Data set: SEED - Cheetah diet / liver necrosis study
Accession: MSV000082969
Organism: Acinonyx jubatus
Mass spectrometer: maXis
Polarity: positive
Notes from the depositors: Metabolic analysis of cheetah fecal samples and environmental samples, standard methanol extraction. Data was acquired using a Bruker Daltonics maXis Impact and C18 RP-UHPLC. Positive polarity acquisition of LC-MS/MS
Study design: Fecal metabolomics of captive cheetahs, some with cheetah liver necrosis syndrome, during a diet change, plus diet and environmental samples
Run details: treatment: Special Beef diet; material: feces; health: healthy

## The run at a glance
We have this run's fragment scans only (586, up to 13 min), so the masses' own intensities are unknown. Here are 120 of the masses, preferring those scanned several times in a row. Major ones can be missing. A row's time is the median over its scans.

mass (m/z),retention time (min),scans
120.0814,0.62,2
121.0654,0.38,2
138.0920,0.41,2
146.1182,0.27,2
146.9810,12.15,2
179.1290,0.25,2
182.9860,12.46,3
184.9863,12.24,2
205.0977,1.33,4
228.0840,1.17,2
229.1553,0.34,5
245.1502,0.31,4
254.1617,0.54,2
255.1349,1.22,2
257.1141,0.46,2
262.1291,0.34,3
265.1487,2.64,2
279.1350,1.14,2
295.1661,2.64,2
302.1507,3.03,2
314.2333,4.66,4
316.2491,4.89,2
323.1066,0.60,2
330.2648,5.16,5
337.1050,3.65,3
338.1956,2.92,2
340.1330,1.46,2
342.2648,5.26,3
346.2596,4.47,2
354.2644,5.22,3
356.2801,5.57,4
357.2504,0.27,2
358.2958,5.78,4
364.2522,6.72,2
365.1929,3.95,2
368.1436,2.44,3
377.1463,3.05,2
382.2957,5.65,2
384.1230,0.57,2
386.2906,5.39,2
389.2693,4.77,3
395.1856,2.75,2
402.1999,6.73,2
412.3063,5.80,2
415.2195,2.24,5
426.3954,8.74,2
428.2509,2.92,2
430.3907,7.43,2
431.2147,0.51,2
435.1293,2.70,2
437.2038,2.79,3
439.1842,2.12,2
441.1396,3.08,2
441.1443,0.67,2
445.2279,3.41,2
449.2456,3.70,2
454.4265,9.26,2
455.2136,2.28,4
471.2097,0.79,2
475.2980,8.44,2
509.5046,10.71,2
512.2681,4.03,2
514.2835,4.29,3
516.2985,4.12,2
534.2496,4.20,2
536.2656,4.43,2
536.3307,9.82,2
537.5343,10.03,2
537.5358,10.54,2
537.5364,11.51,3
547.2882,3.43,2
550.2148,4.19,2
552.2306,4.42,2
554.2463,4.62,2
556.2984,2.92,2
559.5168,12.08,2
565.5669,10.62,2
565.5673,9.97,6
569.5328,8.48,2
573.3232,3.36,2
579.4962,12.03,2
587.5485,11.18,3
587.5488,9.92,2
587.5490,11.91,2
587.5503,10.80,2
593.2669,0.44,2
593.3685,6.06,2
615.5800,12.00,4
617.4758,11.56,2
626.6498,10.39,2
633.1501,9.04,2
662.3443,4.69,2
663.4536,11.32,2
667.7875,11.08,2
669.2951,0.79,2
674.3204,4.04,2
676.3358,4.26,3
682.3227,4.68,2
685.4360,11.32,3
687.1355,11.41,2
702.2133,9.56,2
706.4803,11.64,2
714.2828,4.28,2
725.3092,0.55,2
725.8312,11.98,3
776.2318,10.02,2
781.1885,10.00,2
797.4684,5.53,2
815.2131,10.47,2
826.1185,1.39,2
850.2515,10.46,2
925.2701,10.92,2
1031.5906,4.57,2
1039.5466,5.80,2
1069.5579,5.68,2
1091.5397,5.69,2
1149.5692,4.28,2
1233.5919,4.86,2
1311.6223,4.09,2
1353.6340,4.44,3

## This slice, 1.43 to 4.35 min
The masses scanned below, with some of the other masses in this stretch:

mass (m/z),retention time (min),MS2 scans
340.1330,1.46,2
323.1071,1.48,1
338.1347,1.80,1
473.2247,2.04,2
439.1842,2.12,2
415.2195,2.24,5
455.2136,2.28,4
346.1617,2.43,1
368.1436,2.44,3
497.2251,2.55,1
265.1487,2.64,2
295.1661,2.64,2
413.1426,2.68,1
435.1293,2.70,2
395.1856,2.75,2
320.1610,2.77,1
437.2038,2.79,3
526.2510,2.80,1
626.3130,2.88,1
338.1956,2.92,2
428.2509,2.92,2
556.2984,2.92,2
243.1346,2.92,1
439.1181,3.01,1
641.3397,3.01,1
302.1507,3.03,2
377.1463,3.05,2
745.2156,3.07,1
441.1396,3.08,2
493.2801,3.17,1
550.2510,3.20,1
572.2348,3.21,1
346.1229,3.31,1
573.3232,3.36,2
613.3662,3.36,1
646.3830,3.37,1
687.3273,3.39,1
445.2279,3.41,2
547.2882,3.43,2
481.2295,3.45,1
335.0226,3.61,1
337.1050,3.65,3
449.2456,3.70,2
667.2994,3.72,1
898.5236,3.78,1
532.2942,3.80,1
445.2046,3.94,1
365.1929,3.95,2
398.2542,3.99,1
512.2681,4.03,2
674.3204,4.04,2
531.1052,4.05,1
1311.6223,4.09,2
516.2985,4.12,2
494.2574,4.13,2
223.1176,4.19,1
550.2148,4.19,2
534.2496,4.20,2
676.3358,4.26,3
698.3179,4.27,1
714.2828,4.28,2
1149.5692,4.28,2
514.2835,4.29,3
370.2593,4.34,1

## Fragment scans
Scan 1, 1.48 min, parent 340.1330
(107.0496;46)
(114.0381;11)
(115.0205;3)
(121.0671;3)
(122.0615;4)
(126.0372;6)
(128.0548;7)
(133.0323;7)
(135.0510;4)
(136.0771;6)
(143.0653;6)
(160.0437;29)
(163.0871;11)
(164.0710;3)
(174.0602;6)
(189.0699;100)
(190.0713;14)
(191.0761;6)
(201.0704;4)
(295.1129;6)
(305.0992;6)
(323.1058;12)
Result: Tentatively CC1(C)SC(CNC(=O)C(N)c2ccc(O)cc2)NC1C(=O)O (C15H21N3O4S, [M+H]+). Class: Carboxylic acids and derivatives.
Ranked candidates for C15H21N3O4S [M+H]+: CC1(C)SC(CNC(=O)C(N)c2ccc(O)cc2)NC1C(=O)O: 0.62 | something else: 0.38
Peak assignments: 107.0496: C7H7O+ | 114.0381: C5H8NS+ | 122.0615: C7H8NO+ | 126.0372: C6H8NS+ | 133.0323: C5H9O2S+ | 136.0771: C8H10NO+ | 160.0437: C6H10NO2S+ loss of C9H12N2O2 | 163.0871: C9H11N2O+ loss of C6H11NO3S | 189.0699: C7H13N2O2S+ loss of C8H9NO2 | 201.0704: C8H13N2O2S+ loss of C7H9NO2 | 295.1129: C14H19N2O3S+ loss of CH3NO | 323.1058: C15H19N2O4S+ loss of NH3

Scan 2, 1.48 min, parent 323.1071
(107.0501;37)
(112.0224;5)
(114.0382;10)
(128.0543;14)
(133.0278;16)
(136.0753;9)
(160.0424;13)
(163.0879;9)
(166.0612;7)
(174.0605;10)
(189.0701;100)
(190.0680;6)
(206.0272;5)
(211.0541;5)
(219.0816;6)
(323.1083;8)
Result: Elutes with scan 1, and the two masses fit one molecule, C15H21N3O4S, as [M+H]+ there and [M+H-NH3]+ here. The ion is then C15H19N2O4S+.
Peak assignments: 107.0501: C7H7O+ | 112.0224: C5H6NS+ | 114.0382: C5H8NS+ | 128.0543: C6H10NS+ loss of C9H9NO4 | 136.0753: C8H10NO+ loss of C7H9NO3S | 160.0424: C6H10NO2S+ loss of C9H9NO2 | 163.0879: C9H11N2O+ loss of C6H8O3S | 189.0701: C7H13N2O2S+ loss of C8H6O2 | 206.0272: C10H8NO2S+ loss of C5H11NO2 | 211.0541: C9H11N2O2S+ loss of C6H8O2 | 219.0816: C8H15N2O3S+ loss of C7H4O | 323.1083: C15H19N2O4S+ (precursor)

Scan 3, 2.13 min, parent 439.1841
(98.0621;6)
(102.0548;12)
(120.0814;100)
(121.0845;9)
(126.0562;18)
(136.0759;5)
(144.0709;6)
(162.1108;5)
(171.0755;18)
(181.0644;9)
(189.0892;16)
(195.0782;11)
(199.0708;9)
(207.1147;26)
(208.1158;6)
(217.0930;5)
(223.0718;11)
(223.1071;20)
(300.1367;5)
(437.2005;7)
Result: C19H27N4O8+; most likely C19H26N4O8 as [M+H]+. No structure assigned. Class: Polypeptides.
Ranked candidates for C19H26N4O8 [M+H]+: NC(CCC(=O)O)C(=O)NC(CO)C(=O)NC(Cc1ccccc1)C(=O)NCC(=O)O (in silico): 0.22 | something else: 0.78
Peak assignments: 102.0548: C4H8NO2+ | 120.0814: C8H10N+ | 126.0562: C6H8NO2+ | 136.0759: C8H10NO+ | 195.0782: C9H11N2O3+ | 207.1147: C11H15N2O2+ | 217.0930: C7H13N4O4+ | 223.0718: C10H11N2O4+

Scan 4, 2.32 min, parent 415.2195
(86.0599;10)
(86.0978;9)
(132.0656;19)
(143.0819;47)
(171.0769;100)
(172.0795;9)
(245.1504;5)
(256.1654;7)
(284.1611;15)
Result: C18H31N4O7+; most likely C18H30N4O7 as [M+H]+. No structure assigned. Class: Carboxylic acids and derivatives.
Ranked candidates for C18H30N4O7 [M+H]+: CC(C)CC(NC(=O)CNC(=O)C1CC(O)CN1)C(=O)N1CC(O)CC1C(=O)O (in silico): 0.07 | CC(=O)NC(C)C(=O)NCC(=O)NC(CC(C)C)C(=O)N1CC(O)CC1C(=O)O (in silico): 0.03 | something else: 0.90
Peak assignments: 86.0599: C4H8NO+ | 132.0656: C5H10NO3+ | 143.0819: C6H11N2O2+ | 171.0769: C7H11N2O3+ | 245.1504: C11H21N2O4+ loss of C7H10N2O3 | 256.1654: C12H22N3O3+ loss of C6H9NO4 | 284.1611: C13H22N3O4+ loss of C5H9NO3

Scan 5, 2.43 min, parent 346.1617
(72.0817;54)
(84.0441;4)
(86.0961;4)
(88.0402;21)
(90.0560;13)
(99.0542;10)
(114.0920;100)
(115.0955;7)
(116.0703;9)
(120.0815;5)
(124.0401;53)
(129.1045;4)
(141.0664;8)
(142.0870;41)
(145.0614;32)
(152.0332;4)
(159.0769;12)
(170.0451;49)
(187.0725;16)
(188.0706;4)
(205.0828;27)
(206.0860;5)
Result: C14H24N3O7+; most likely C14H23N3O7 as [M+H]+. No structure assigned. Class: Polypeptides.
Ranked candidates for C14H23N3O7 [M+H]+: CC(=O)NC(C(=O)NC(CC(=O)O)C(=O)NC(C)C(=O)O)C(C)C (in silico): 0.22 | CC(=O)NC(C(=O)NC(C)C(=O)NC(CC(=O)O)C(=O)O)C(C)C: 0.03 | something else: 0.75
Peak assignments: 72.0817: C4H10N+ | 84.0441: C4H6NO+ | 88.0402: C3H6NO2+ | 90.0560: C3H8NO2+ | 114.0920: C6H12NO+ | 116.0703: C5H10NO2+ | 120.0815: C8H10N+ | 124.0401: C6H6NO2+ | 141.0664: C6H9N2O2+ | 142.0870: C7H12NO2+ | 145.0614: C5H9N2O3+ | 159.0769: C6H11N2O3+ loss of C8H13NO4 | 170.0451: C7H8NO4+ loss of C7H16N2O3 | 187.0725: C7H11N2O4+ loss of C7H13NO3 | 205.0828: C7H13N2O5+ loss of C7H11NO2

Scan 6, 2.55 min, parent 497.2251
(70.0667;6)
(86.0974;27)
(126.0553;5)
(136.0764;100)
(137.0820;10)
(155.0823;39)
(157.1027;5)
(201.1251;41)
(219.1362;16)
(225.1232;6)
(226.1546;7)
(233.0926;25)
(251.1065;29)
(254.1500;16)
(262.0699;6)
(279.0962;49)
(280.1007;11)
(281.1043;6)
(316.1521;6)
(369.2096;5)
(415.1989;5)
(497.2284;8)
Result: C22H33N4O9+; most likely C22H32N4O9 as [M+H]+. No structure assigned. Class: Polypeptides.
Peak assignments: 86.0974: C5H12N+ | 126.0553: C6H8NO2+ | 136.0764: C8H10NO+ | 155.0823: C7H11N2O2+ | 157.1027: C12H13+ | 201.1251: C9H17N2O3+ | 225.1232: C11H17N2O3+ | 226.1546: C11H20N3O2+ | 233.0926: C12H13N2O3+ | 254.1500: C12H20N3O3+ | 281.1043: C14H17O6+ | 316.1521: C13H22N3O6+ loss of C9H11NO3 | 497.2284: C22H33N4O9+ (precursor)

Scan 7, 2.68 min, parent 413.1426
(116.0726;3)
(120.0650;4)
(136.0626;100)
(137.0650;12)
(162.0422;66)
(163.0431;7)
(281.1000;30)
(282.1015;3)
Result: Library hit: N6-Threonylcarbamoyladenosine; C15H20N6O8; [M+H]+; n1cn(C2OC(CO)C(O)C2O)c2ncnc(NC(=O)NC(C(=O)O)C(C)O)c12.
Peak assignments: 120.0650: C4H10NO3+ | 136.0626: C5H6N5+ protonated adenine | 162.0422: C6H4N5O+ | 281.1000: C10H13N6O4+ loss of C5H8O4

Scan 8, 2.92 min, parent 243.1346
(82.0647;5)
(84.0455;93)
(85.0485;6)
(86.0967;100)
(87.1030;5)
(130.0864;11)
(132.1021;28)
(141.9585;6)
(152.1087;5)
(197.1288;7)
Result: Composition C11H19N2O4+; not identified further. Class: Carboxylic acids and derivatives.
Peak assignments: 82.0647: C5H8N+ loss of C6H11NO4 | 84.0455: C4H6NO+ loss of C7H13NO3 | 86.0967: C5H12N+ loss of C6H7NO4 | 130.0864: C6H12NO2+ loss of C5H7NO2 | 132.1021: C6H14NO2+ loss of C5H5NO2 | 197.1288: C10H17N2O2+ loss of CH2O2

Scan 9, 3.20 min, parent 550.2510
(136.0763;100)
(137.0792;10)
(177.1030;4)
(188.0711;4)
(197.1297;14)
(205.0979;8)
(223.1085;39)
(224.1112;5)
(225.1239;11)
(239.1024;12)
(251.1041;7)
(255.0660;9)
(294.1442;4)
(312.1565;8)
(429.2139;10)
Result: C25H36N5O9+; most likely C25H35N5O9 as [M+H]+. No structure assigned. Class: Polypeptides.
Ranked candidates for C25H35N5O9 [M+H]+: CC(C)CC(NC(=O)C1CCC(=O)N1)C(=O)NC(CO)C(=O)NC(Cc1ccc(O)cc1)C(=O)NCC(=O)O (in silico): 0.12 | CCC(C)C(NC(=O)C1CCC(=O)N1)C(=O)NC(CO)C(=O)NC(Cc1ccc(O)cc1)C(=O)NCC(=O)O (in silico): 0.04 | something else: 0.84
Peak assignments: 136.0763: C8H10NO+ | 197.1297: C10H17N2O2+ | 205.0979: C11H13N2O2+ | 223.1085: C11H15N2O3+ | 225.1239: C11H17N2O3+ | 251.1041: C12H15N2O4+ | 255.0660: C15H11O4+ | 312.1565: C14H22N3O5+

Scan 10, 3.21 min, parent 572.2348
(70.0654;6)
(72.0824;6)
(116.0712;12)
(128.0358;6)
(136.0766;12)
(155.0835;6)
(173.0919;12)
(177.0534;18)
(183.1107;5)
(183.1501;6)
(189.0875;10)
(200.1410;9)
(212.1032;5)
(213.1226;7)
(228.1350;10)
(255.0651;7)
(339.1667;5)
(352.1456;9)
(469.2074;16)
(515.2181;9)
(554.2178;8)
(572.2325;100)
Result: Elutes with scan 9, and the two masses fit one molecule, C25H35N5O9, as [M+H]+ there and [M+Na]+ here. That would make the ion C25H35N5NaO9+.
Peak assignments: 70.0654: C4H8N+ | 116.0712: C5H10NO2+ | 128.0358: C6H5N2Na+• | 136.0766: C8H10NO+ | 173.0919: C7H13N2O3+ | 177.0534: C8H10NaO3+ | 183.1107: C7H16N2NaO2+ | 183.1501: C10H19N2O+ | 189.0875: C7H13N2O4+ | 212.1032: C9H14N3O3+ | 228.1350: C10H18N3O3+ | 515.2181: C25H31N4O8+ | 572.2325: C25H35N5NaO9+ (precursor)

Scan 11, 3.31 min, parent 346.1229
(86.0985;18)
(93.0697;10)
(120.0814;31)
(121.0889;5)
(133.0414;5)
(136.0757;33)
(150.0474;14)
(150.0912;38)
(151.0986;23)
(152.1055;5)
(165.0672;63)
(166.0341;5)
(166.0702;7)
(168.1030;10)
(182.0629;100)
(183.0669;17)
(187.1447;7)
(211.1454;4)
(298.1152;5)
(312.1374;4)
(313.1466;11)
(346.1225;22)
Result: C17H20N3O3S+; most likely C17H19N3O3S as [M+H]+. No structure assigned. Class: Benzimidazoles.
Ranked candidates for C17H19N3O3S [M+H]+: COc1cc2[nH]c(SCc3ncc(C)c(OC)c3C)nc2cc1O (in silico): 0.08 | COc1ccc2c(c1)N=C(SCc1ncc(C)c(OC)c1C)[NH+]2[O-]: 0.06 | COc1ccc2nc(SCc3ncc(C)c(OC)c3C)[nH]c2c1O (in silico): 0.03 | something else: 0.83
Peak assignments: 93.0697: C7H9+ | 120.0814: C8H10N+ | 136.0757: C8H10NO+ | 150.0912: C9H12NO+ loss of C8H8N2O2S | 165.0672: C8H9N2O2+ loss of C9H11NOS | 168.1030: C9H14NO2+ loss of C8H6N2OS | 346.1225: C17H20N3O3S+ (precursor)

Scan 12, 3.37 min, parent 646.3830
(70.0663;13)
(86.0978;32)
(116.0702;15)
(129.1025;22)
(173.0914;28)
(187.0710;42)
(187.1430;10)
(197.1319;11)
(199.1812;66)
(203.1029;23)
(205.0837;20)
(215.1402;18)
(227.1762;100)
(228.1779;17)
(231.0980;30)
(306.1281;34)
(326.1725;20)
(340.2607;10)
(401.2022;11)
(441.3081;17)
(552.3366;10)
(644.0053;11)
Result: By mass alone: 116.0702 C5H10NO2+.

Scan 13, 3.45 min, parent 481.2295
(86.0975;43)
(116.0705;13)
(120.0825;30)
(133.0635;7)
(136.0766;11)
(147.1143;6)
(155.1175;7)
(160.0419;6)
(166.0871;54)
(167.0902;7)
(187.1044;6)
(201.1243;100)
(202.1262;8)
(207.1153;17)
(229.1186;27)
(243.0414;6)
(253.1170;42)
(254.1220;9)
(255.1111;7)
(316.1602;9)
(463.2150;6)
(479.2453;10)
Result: C22H33N4O8+; most likely C22H32N4O8 as [M+H]+. No structure assigned. Class: Polypeptides.
Ranked candidates for C22H32N4O8 [M+H]+: CC(C)CC(NC(=O)C(N)CC(=O)O)C(=O)NC(CO)C(=O)NC(Cc1ccccc1)C(=O)O (in silico): 0.08 | CCC(C)C(NC(=O)C(N)CC(=O)O)C(=O)NC(CO)C(=O)NC(Cc1ccccc1)C(=O)O (in silico): 0.06 | something else: 0.86
Peak assignments: 86.0975: C5H12N+ | 116.0705: C5H10NO2+ | 136.0766: C8H10NO+ | 147.1143: C6H15N2O2+ | 155.1175: C8H15N2O+ | 166.0871: C9H12NO2+ | 201.1243: C9H17N2O3+ | 229.1186: C10H17N2O4+ | 243.0414: C12H7N2O4+

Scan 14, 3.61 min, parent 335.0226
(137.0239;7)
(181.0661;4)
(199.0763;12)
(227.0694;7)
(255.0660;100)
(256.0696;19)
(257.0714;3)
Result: C15H11O7S+; most likely C15H10O7S as [M+H]+. No structure assigned. Class: Isoflavonoids.
Ranked candidates for C15H10O7S [M+H]+: [3-(4-hydroxyphenyl)-4-oxochromen-7-yl] hydrogen sulfate, O=c1c(-c2ccc(O)cc2)coc2cc(OS(=O)(=O)O)ccc12: 0.19 | Daidzein 4'-sulfate, O=c1c(-c2ccc(OS(=O)(=O)O)cc2)coc2cc(O)ccc12: 0.12 | something else: 0.69
Peak assignments: 137.0239: C7H5O3+ loss of C8H6O4S | 181.0661: C13H9O+ loss of C2H2O6S | 199.0763: C13H11O2+ loss of C2O5S | 255.0660: C15H11O4+ loss of SO3

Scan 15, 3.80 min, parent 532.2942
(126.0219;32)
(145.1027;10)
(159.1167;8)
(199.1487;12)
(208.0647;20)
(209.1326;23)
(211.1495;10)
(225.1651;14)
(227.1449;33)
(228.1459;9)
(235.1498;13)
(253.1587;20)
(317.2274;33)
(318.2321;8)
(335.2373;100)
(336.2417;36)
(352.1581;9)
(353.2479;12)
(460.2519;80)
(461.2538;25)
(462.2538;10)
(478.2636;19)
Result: C26H46NO8S+; most likely C26H45NO8S as [M+H]+. No structure assigned. Class: Steroids and steroid derivatives.
Ranked candidates for C26H45NO8S [M+H]+: CC(CCC(=O)NCCS(=O)(=O)O)C1CCC2(O)C3C(O)CC4CC(O)CC(O)C4(C)C3CCC12C: 0.04 | CC(CCC(=O)NCCS(=O)(=O)O)C1CCC2C3C(O)C(O)C4CC(O)CCC4(C)C3CC(O)C12C (in silico): 0.03 | CC(CCC(=O)NCCS(=O)(=O)O)C1CCC2C3C(O)CC4CC(O)CC(O)C4(C)C3CC(O)C12C (in silico): 0.03 | something else: 0.90
Peak assignments: 126.0219: C2H8NO3S+ | 159.1167: C12H15+ | 199.1487: C15H19+ | 208.0647: C7H14NO4S+ | 209.1326: C16H17+ | 211.1495: C16H19+ | 225.1651: C17H21+ | 227.1449: C16H19O+ | 235.1498: C18H19+ | 253.1587: C18H21O+ | 317.2274: C24H29+ | 335.2373: C24H31O+ | 353.2479: C24H33O2+ | 460.2519: C26H38NO4S+ | 478.2636: C26H40NO5S+ loss of 3 H2O

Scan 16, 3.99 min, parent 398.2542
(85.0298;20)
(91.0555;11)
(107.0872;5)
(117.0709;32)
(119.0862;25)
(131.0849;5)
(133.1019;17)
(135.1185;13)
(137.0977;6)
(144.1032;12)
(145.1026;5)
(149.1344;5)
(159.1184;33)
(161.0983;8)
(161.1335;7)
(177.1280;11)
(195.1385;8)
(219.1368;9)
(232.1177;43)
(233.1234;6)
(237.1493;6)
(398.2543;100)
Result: Lipid: CAR 14:3;O2 (C21H35NO6, [M+H]+).
Peak assignments: 91.0555: C7H7+ | 117.0709: C9H9+ | 119.0862: C9H11+ | 133.1019: C10H13+ | 144.1032: C7H14NO2+ | 145.1026: C11H13+ | 159.1184: C12H15+ | 161.1335: C12H17+ | 177.1280: C12H17O+ | 195.1385: C12H19O2+ | 232.1177: C10H18NO5+ loss of C11H18O | 237.1493: C14H21O3+ loss of C7H15NO3 | 398.2543: C21H36NO6+ (precursor)

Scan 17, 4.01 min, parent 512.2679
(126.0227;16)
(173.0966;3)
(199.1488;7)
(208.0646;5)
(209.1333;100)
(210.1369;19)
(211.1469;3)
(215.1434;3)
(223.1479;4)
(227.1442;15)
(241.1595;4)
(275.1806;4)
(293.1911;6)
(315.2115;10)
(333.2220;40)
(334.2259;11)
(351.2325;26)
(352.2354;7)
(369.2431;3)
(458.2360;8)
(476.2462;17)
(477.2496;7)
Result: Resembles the [M+H-H2O]+ spectrum of Taurocholic acid (CC(CCC(=O)NCCS(=O)(=O)O)C1CCC2C3C(O)CC4CC(O)CCC4(C)C3CC(O)C12C, m/z 498.2884); the precursor differs by +O -H2. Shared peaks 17, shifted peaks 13. That gives C26H42NO7S+. The link is tentative.
Peak assignments: 126.0227: C2H8NO3S+ | 173.0966: C12H13O+ | 199.1488: C15H19+ | 208.0646: C7H14NO4S+ | 209.1333: C16H17+ | 215.1434: C15H19O+ | 223.1479: C17H19+ | 227.1442: C16H19O+ | 241.1595: C17H21O+ | 333.2220: C24H29O+ | 351.2325: C24H31O2+ | 476.2462: C26H38NO5S+ loss of 2 H2O

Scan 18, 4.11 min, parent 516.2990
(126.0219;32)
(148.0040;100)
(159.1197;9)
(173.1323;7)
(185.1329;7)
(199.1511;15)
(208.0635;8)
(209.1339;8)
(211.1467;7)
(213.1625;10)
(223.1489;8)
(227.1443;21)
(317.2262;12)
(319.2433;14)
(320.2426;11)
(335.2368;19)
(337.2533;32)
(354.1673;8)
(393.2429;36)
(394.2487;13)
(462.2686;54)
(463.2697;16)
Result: C26H46NO7S+; most likely C26H45NO7S as [M+H]+. No structure assigned.
Ranked candidates for C26H45NO7S [M+H]+: CC(CCC(=O)NCCS(=O)(=O)O)C1CCC2C3(O)CCC4CC(O)CCC4(C)C3CC(O)C12C: 0.06 | Taurocholic acid, CC(CCC(=O)NCCS(=O)(=O)O)C1CCC2C3C(O)CC4CC(O)CCC4(C)C3CC(O)C12C: 0.05 | something else: 0.89
Peak assignments: 126.0219: C2H8NO3S+ | 173.1323: C13H17+ | 185.1329: C14H17+ | 199.1511: C12H23S+ | 208.0635: C7H14NO4S+ | 209.1339: C16H17+ | 223.1489: C17H19+ | 227.1443: C16H19O+ | 317.2262: C24H29+ | 319.2433: C24H31+ | 335.2368: C24H31O+ | 337.2533: C24H33O+ | 462.2686: C26H40NO4S+ loss of 3 H2O

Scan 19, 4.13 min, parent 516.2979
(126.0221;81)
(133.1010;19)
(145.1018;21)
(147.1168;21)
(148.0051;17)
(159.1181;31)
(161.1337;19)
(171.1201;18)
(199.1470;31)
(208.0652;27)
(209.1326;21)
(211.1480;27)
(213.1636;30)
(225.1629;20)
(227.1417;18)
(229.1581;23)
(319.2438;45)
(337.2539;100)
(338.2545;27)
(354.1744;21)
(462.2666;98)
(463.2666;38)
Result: Formula C26H45NO7S, ion [M+H]+. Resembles Taurocholic acid (CC(CCC(=O)NCCS(=O)(=O)O)C1CCC2C3C(O)CC4CC(O)CCC4(C)C3CC(O)C12C) but not peak for peak; possibly an isomer. The spectrum does not separate it from taurohyocholic acid (CC(CCC(=O)NCCS(=O)(=O)O)C1CCC2C3C(O)C(O)C4CC(O)CCC4(C)C3CCC12C).
Peak assignments: 126.0221: C2H8NO3S+ | 133.1010: C10H13+ | 145.1018: C11H13+ | 147.1168: C11H15+ | 159.1181: C12H15+ | 161.1337: C12H17+ | 171.1201: C10H19S+ | 208.0652: C7H14NO4S+ | 209.1326: C16H17+ | 211.1480: C16H19+ | 213.1636: C16H21+ | 319.2438: C24H31+ | 337.2539: C24H33O+

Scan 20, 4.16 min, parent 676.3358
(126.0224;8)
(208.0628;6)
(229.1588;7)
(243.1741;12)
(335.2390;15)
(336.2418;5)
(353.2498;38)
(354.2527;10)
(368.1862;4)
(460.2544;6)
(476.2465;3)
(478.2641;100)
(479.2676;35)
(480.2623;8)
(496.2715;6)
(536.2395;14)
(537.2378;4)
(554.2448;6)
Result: C32H54NO12S+; most likely C32H53NO12S as [M+H]+. No structure assigned. Class: Steroids and steroid derivatives.
Ranked candidates for C32H53NO12S [M+H]+: CC(CCC(=O)NCCS(=O)(=O)O)C1CCC2C3C(O)CC4CC(=O)CCC4(C)C3CC(OC3OC(CO)C(O)C(O)C3O)C12C (in silico): 0.07 | CC(CCC(=O)NCCS(=O)(=O)O)C1CCC2C3C(OC4OC(CO)C(O)C(O)C4O)CC4CC(=O)CCC4(C)C3CC(O)C12C (in silico): 0.03 | something else: 0.90
Peak assignments: 126.0224: C2H8NO3S+ | 229.1588: C16H21O+ | 243.1741: C17H23O+ | 335.2390: C24H31O+ | 353.2498: C24H33O2+ | 368.1862: C22H26NO4+ | 460.2544: C22H38NO9+ | 496.2715: C29H38NO6+ | 537.2378: C24H41O11S+ loss of C8H13NO

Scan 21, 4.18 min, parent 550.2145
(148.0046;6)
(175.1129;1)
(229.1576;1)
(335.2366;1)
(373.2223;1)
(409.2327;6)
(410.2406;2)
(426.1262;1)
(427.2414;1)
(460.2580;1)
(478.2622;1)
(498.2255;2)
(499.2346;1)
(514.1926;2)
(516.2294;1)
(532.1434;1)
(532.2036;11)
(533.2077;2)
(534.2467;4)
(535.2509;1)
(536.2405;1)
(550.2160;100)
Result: Mass differences fit H2O to 532.2036, 2 H2O to 514.1926.

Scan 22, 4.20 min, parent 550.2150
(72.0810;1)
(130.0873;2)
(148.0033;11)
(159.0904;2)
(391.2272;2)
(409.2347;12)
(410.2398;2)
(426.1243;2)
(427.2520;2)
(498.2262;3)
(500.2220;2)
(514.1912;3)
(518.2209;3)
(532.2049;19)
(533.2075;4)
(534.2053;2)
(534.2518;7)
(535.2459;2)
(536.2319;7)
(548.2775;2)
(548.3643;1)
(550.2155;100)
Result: Mass differences fit H2O to 532.2049. By mass alone: 130.0873 C6H12NO2+, 72.0810 C4H10N+.

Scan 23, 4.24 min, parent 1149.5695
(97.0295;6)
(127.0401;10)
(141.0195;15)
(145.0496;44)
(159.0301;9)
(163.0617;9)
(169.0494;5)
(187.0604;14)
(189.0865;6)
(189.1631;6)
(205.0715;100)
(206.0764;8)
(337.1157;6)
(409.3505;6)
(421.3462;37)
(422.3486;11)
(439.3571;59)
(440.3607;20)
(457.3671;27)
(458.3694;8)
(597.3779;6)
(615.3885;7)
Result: Tentatively CC(=O)OC1C(OC2OC(C)C(O)C(O)C2O)C(C)(C)CC2C3=CCC4C5(C)CCC(OC6OC(C(=O)O)C(O)C(OC7OC(CO)C(O)C7O)C6OC6OC(CO)C(O)C(O)C6O)C(C)(C)C5CCC4(C)C3(C)CC(O)C21CO or a related isomer (C55H88O25, [M+H]+).
Peak assignments: 97.0295: C5H5O2+ | 127.0401: C6H7O3+ | 141.0195: C6H5O4+ | 145.0496: C6H9O4+ | 159.0301: C6H7O5+ | 169.0494: C8H9O4+ | 187.0604: C8H11O5+ | 205.0715: C8H13O6+ | 337.1157: C13H21O10+ | 421.3462: C30H45O+ | 439.3571: C30H47O2+ | 457.3671: C30H49O3+

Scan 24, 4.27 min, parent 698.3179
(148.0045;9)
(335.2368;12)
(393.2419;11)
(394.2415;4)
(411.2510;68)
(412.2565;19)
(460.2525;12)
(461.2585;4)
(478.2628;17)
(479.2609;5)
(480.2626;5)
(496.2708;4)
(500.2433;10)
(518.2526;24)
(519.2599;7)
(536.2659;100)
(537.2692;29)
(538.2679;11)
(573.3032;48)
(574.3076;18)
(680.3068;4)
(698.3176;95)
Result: Appears at about the same time as scan 20, and the two masses fit one molecule, C32H53NO12S, as [M+H]+ there and [M+Na]+ here. So this ion is probably C32H53NNaO12S+.
Peak assignments: 148.0045: C2H7NNaO3S+ | 393.2419: C24H34NaO3+ | 411.2510: C24H36NaO4+ | 536.2659: C26H43NNaO7S+ loss of C6H10O5 | 573.3032: C30H46NaO9+ loss of C2H7NO3S | 680.3068: C32H51NNaO11S+ loss of H2O | 698.3176: C32H53NNaO12S+ (precursor)

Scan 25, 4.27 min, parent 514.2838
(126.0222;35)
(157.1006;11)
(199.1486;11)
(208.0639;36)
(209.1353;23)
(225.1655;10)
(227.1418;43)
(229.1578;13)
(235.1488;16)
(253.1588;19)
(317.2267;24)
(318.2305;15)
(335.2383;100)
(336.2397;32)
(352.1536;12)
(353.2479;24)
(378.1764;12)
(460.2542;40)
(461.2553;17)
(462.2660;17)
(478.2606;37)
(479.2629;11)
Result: Tentatively 7-oxo-taurodeoxycholate, CC(CCC(=O)NCCS(=O)(=O)O)C1CCC2C3C(=O)CC4CC(O)CCC4(C)C3CC(O)C12C (C26H43NO7S, [M+H]+). Class: Steroids and steroid derivatives.
Ranked candidates for C26H43NO7S [M+H]+: 7-oxo-taurodeoxycholate, CC(CCC(=O)NCCS(=O)(=O)O)C1CCC2C3C(=O)CC4CC(O)CCC4(C)C3CC(O)C12C: 0.52 | something else: 0.48
Peak assignments: 126.0222: C2H8NO3S+ | 199.1486: C15H19+ | 208.0639: C7H14NO4S+ | 225.1655: C17H21+ | 235.1488: C18H19+ | 253.1588: C18H21O+ | 317.2267: C24H29+ | 335.2383: C24H31O+ | 352.1536: C18H24O7+• | 353.2479: C24H33O2+ | 460.2542: C26H38NO4S+ loss of 3 H2O

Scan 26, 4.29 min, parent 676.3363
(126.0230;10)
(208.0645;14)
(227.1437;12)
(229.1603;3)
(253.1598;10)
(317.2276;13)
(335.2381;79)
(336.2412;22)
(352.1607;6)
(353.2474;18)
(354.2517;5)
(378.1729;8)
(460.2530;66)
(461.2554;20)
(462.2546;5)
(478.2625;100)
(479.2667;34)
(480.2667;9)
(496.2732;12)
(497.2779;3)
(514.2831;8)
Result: C32H54NO12S+; most likely C32H53NO12S as [M+H]+. No structure assigned. Class: Steroids and steroid derivatives.
Peak assignments: 126.0230: C2H8NO3S+ | 208.0645: C7H14NO4S+ | 227.1437: C16H19O+ | 253.1598: C18H21O+ | 317.2276: C24H29+ | 335.2381: C24H31O+ | 353.2474: C24H33O2+ | 378.1729: C20H28NO4S+ | 496.2732: C26H42NO6S+ loss of C6H12O6

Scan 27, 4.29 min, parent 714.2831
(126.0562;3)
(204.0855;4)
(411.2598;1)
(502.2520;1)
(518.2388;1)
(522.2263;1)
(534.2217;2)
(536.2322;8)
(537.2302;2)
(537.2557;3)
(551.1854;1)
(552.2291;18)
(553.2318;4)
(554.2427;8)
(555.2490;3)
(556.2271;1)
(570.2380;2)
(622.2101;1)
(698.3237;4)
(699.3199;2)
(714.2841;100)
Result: Mass differences fit C6H10O5 to 552.2291, C6H12O6 to 534.2217. By mass alone: 126.0562 C6H8NO2+.

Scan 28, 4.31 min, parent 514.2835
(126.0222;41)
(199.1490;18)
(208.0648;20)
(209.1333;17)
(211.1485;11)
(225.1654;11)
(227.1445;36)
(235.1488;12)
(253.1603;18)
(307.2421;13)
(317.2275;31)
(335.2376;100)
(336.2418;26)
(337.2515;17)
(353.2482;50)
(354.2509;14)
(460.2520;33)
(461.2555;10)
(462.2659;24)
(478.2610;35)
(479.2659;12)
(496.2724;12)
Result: [M+H]+ of C26H43NO7S, probably 7-oxo-taurodeoxycholate, CC(CCC(=O)NCCS(=O)(=O)O)C1CCC2C3C(=O)CC4CC(O)CCC4(C)C3CC(O)C12C.
Ranked candidates for C26H43NO7S [M+H]+: 7-oxo-taurodeoxycholate, CC(CCC(=O)NCCS(=O)(=O)O)C1CCC2C3C(=O)CC4CC(O)CCC4(C)C3CC(O)C12C: 0.70 | something else: 0.30
Peak assignments: 126.0222: C2H8NO3S+ | 199.1490: C15H19+ | 208.0648: C7H14NO4S+ | 209.1333: C16H17+ | 211.1485: C16H19+ | 225.1654: C17H21+ | 227.1445: C16H19O+ | 235.1488: C18H19+ | 253.1603: C18H21O+ | 307.2421: C23H31+ | 317.2275: C24H29+ | 335.2376: C24H31O+ | 353.2482: C24H33O2+ | 460.2520: C26H38NO4S+ loss of 3 H2O | 496.2724: C26H42NO6S+ loss of H2O

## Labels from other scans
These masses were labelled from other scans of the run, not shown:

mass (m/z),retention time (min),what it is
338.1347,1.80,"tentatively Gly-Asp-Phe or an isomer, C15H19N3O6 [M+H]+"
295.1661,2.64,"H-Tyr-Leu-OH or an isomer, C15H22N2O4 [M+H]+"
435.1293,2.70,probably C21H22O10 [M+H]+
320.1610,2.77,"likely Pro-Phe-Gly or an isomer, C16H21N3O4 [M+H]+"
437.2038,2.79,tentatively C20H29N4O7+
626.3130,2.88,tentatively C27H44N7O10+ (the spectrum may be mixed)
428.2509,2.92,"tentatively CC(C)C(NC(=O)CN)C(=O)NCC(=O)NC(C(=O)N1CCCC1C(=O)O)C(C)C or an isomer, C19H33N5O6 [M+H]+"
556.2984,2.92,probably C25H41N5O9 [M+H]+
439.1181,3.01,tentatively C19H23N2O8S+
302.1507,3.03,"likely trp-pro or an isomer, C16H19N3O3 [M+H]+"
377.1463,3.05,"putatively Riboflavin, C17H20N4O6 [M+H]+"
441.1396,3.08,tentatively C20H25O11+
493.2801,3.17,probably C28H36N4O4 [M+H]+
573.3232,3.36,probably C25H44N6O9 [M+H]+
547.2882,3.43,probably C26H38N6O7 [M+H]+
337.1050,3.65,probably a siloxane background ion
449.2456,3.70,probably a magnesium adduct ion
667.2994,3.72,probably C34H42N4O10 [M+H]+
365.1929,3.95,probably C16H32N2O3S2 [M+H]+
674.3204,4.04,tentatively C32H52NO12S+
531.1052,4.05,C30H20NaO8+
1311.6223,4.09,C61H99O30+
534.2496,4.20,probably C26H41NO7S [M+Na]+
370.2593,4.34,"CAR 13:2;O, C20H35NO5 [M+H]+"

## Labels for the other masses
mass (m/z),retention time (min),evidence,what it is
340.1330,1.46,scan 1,"tentatively CC1(C)SC(CNC(=O)C(N)c2ccc(O)cc2)NC1C(=O)O, C15H21N3O4S [M+H]+"
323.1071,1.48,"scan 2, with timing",probably [M+H-NH3]+ of the molecule that gives 340.1330 (tentatively CC1(C)SC(CNC(=O)C(N)c2ccc(O)cc2)NC1C(=O)O)
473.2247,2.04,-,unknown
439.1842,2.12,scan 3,probably C19H26N4O8 [M+H]+
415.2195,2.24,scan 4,probably C18H30N4O7 [M+H]+
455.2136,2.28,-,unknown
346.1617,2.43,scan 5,probably C14H23N3O7 [M+H]+
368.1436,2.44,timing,probably [M+Na]+ of the molecule that gives 346.1617 (C14H23N3O7)
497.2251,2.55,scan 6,probably C22H32N4O9 [M+H]+
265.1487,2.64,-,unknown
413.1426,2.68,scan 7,"putatively N6-Threonylcarbamoyladenosine, C15H20N6O8 [M+H]+"
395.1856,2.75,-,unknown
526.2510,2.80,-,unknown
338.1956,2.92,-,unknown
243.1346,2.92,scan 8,C11H19N2O4+
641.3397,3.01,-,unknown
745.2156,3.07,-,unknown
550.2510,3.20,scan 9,probably C25H35N5O9 [M+H]+
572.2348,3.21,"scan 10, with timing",probably [M+Na]+ of the molecule that gives 550.2510 (C25H35N5O9)
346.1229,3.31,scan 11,probably C17H19N3O3S [M+H]+
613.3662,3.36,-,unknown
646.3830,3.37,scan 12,unknown
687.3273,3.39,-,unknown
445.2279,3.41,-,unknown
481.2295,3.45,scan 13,probably C22H32N4O8 [M+H]+
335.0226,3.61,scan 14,probably C15H10O7S [M+H]+
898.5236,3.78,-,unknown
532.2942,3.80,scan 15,probably C26H45NO8S [M+H]+
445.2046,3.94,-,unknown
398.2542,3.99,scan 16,"CAR 14:3;O2, C21H35NO6 [M+H]+"
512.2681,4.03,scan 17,C26H42NO7S+
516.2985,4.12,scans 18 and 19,"tentatively Taurocholic acid or an isomer, C26H45NO7S [M+H]+"
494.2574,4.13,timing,probably [M+H-H2O]+ of the molecule that gives 534.2496 (C26H41NO7S)
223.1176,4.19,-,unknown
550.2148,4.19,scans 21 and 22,unknown
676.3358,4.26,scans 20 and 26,probably C32H53NO12S [M+H]+
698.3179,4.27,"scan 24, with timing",probably [M+Na]+ of the molecule that gives 676.3358 (C32H53NO12S)
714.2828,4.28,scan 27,unknown
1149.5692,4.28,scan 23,"tentatively CC(=O)OC1C(OC2OC(C)C(O)C(O)C2O)C(C)(C)CC2C3=CCC4C5(C)CCC(OC6OC(C(=O)O)C(O)C(OC7OC(CO)C(O)C7O)C6OC6OC(CO)C(O)C(O)C6O)C(C)(C)C5CCC4(C)C3(C)CC(O)C21CO or an isomer, C55H88O25 [M+H]+"
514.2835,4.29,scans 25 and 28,"likely 7-oxo-taurodeoxycholate, C26H43NO7S [M+H]+"

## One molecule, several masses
- At 1.46 min, 2 masses probably come from one molecule, tentatively CC1(C)SC(CNC(=O)C(N)c2ccc(O)cc2)NC1C(=O)O (C15H21N3O4S): 340.1330 [M+H]+ and 323.1071 [M+H-NH3]+.
- At 2.43 min, 2 masses probably come from one molecule, C14H23N3O7: 346.1617 [M+H]+ and 368.1436 [M+Na]+.
- At 3.20 min, 2 masses probably come from one molecule, C25H35N5O9: 550.2510 [M+H]+ and 572.2348 [M+Na]+.
- At 4.20 min, 2 masses probably come from one molecule, C26H41NO7S: 534.2496 [M+Na]+ and 494.2574 [M+H-H2O]+.
- At 4.26 min, 2 masses probably come from one molecule, C32H53NO12S: 676.3358 [M+H]+ and 698.3179 [M+Na]+.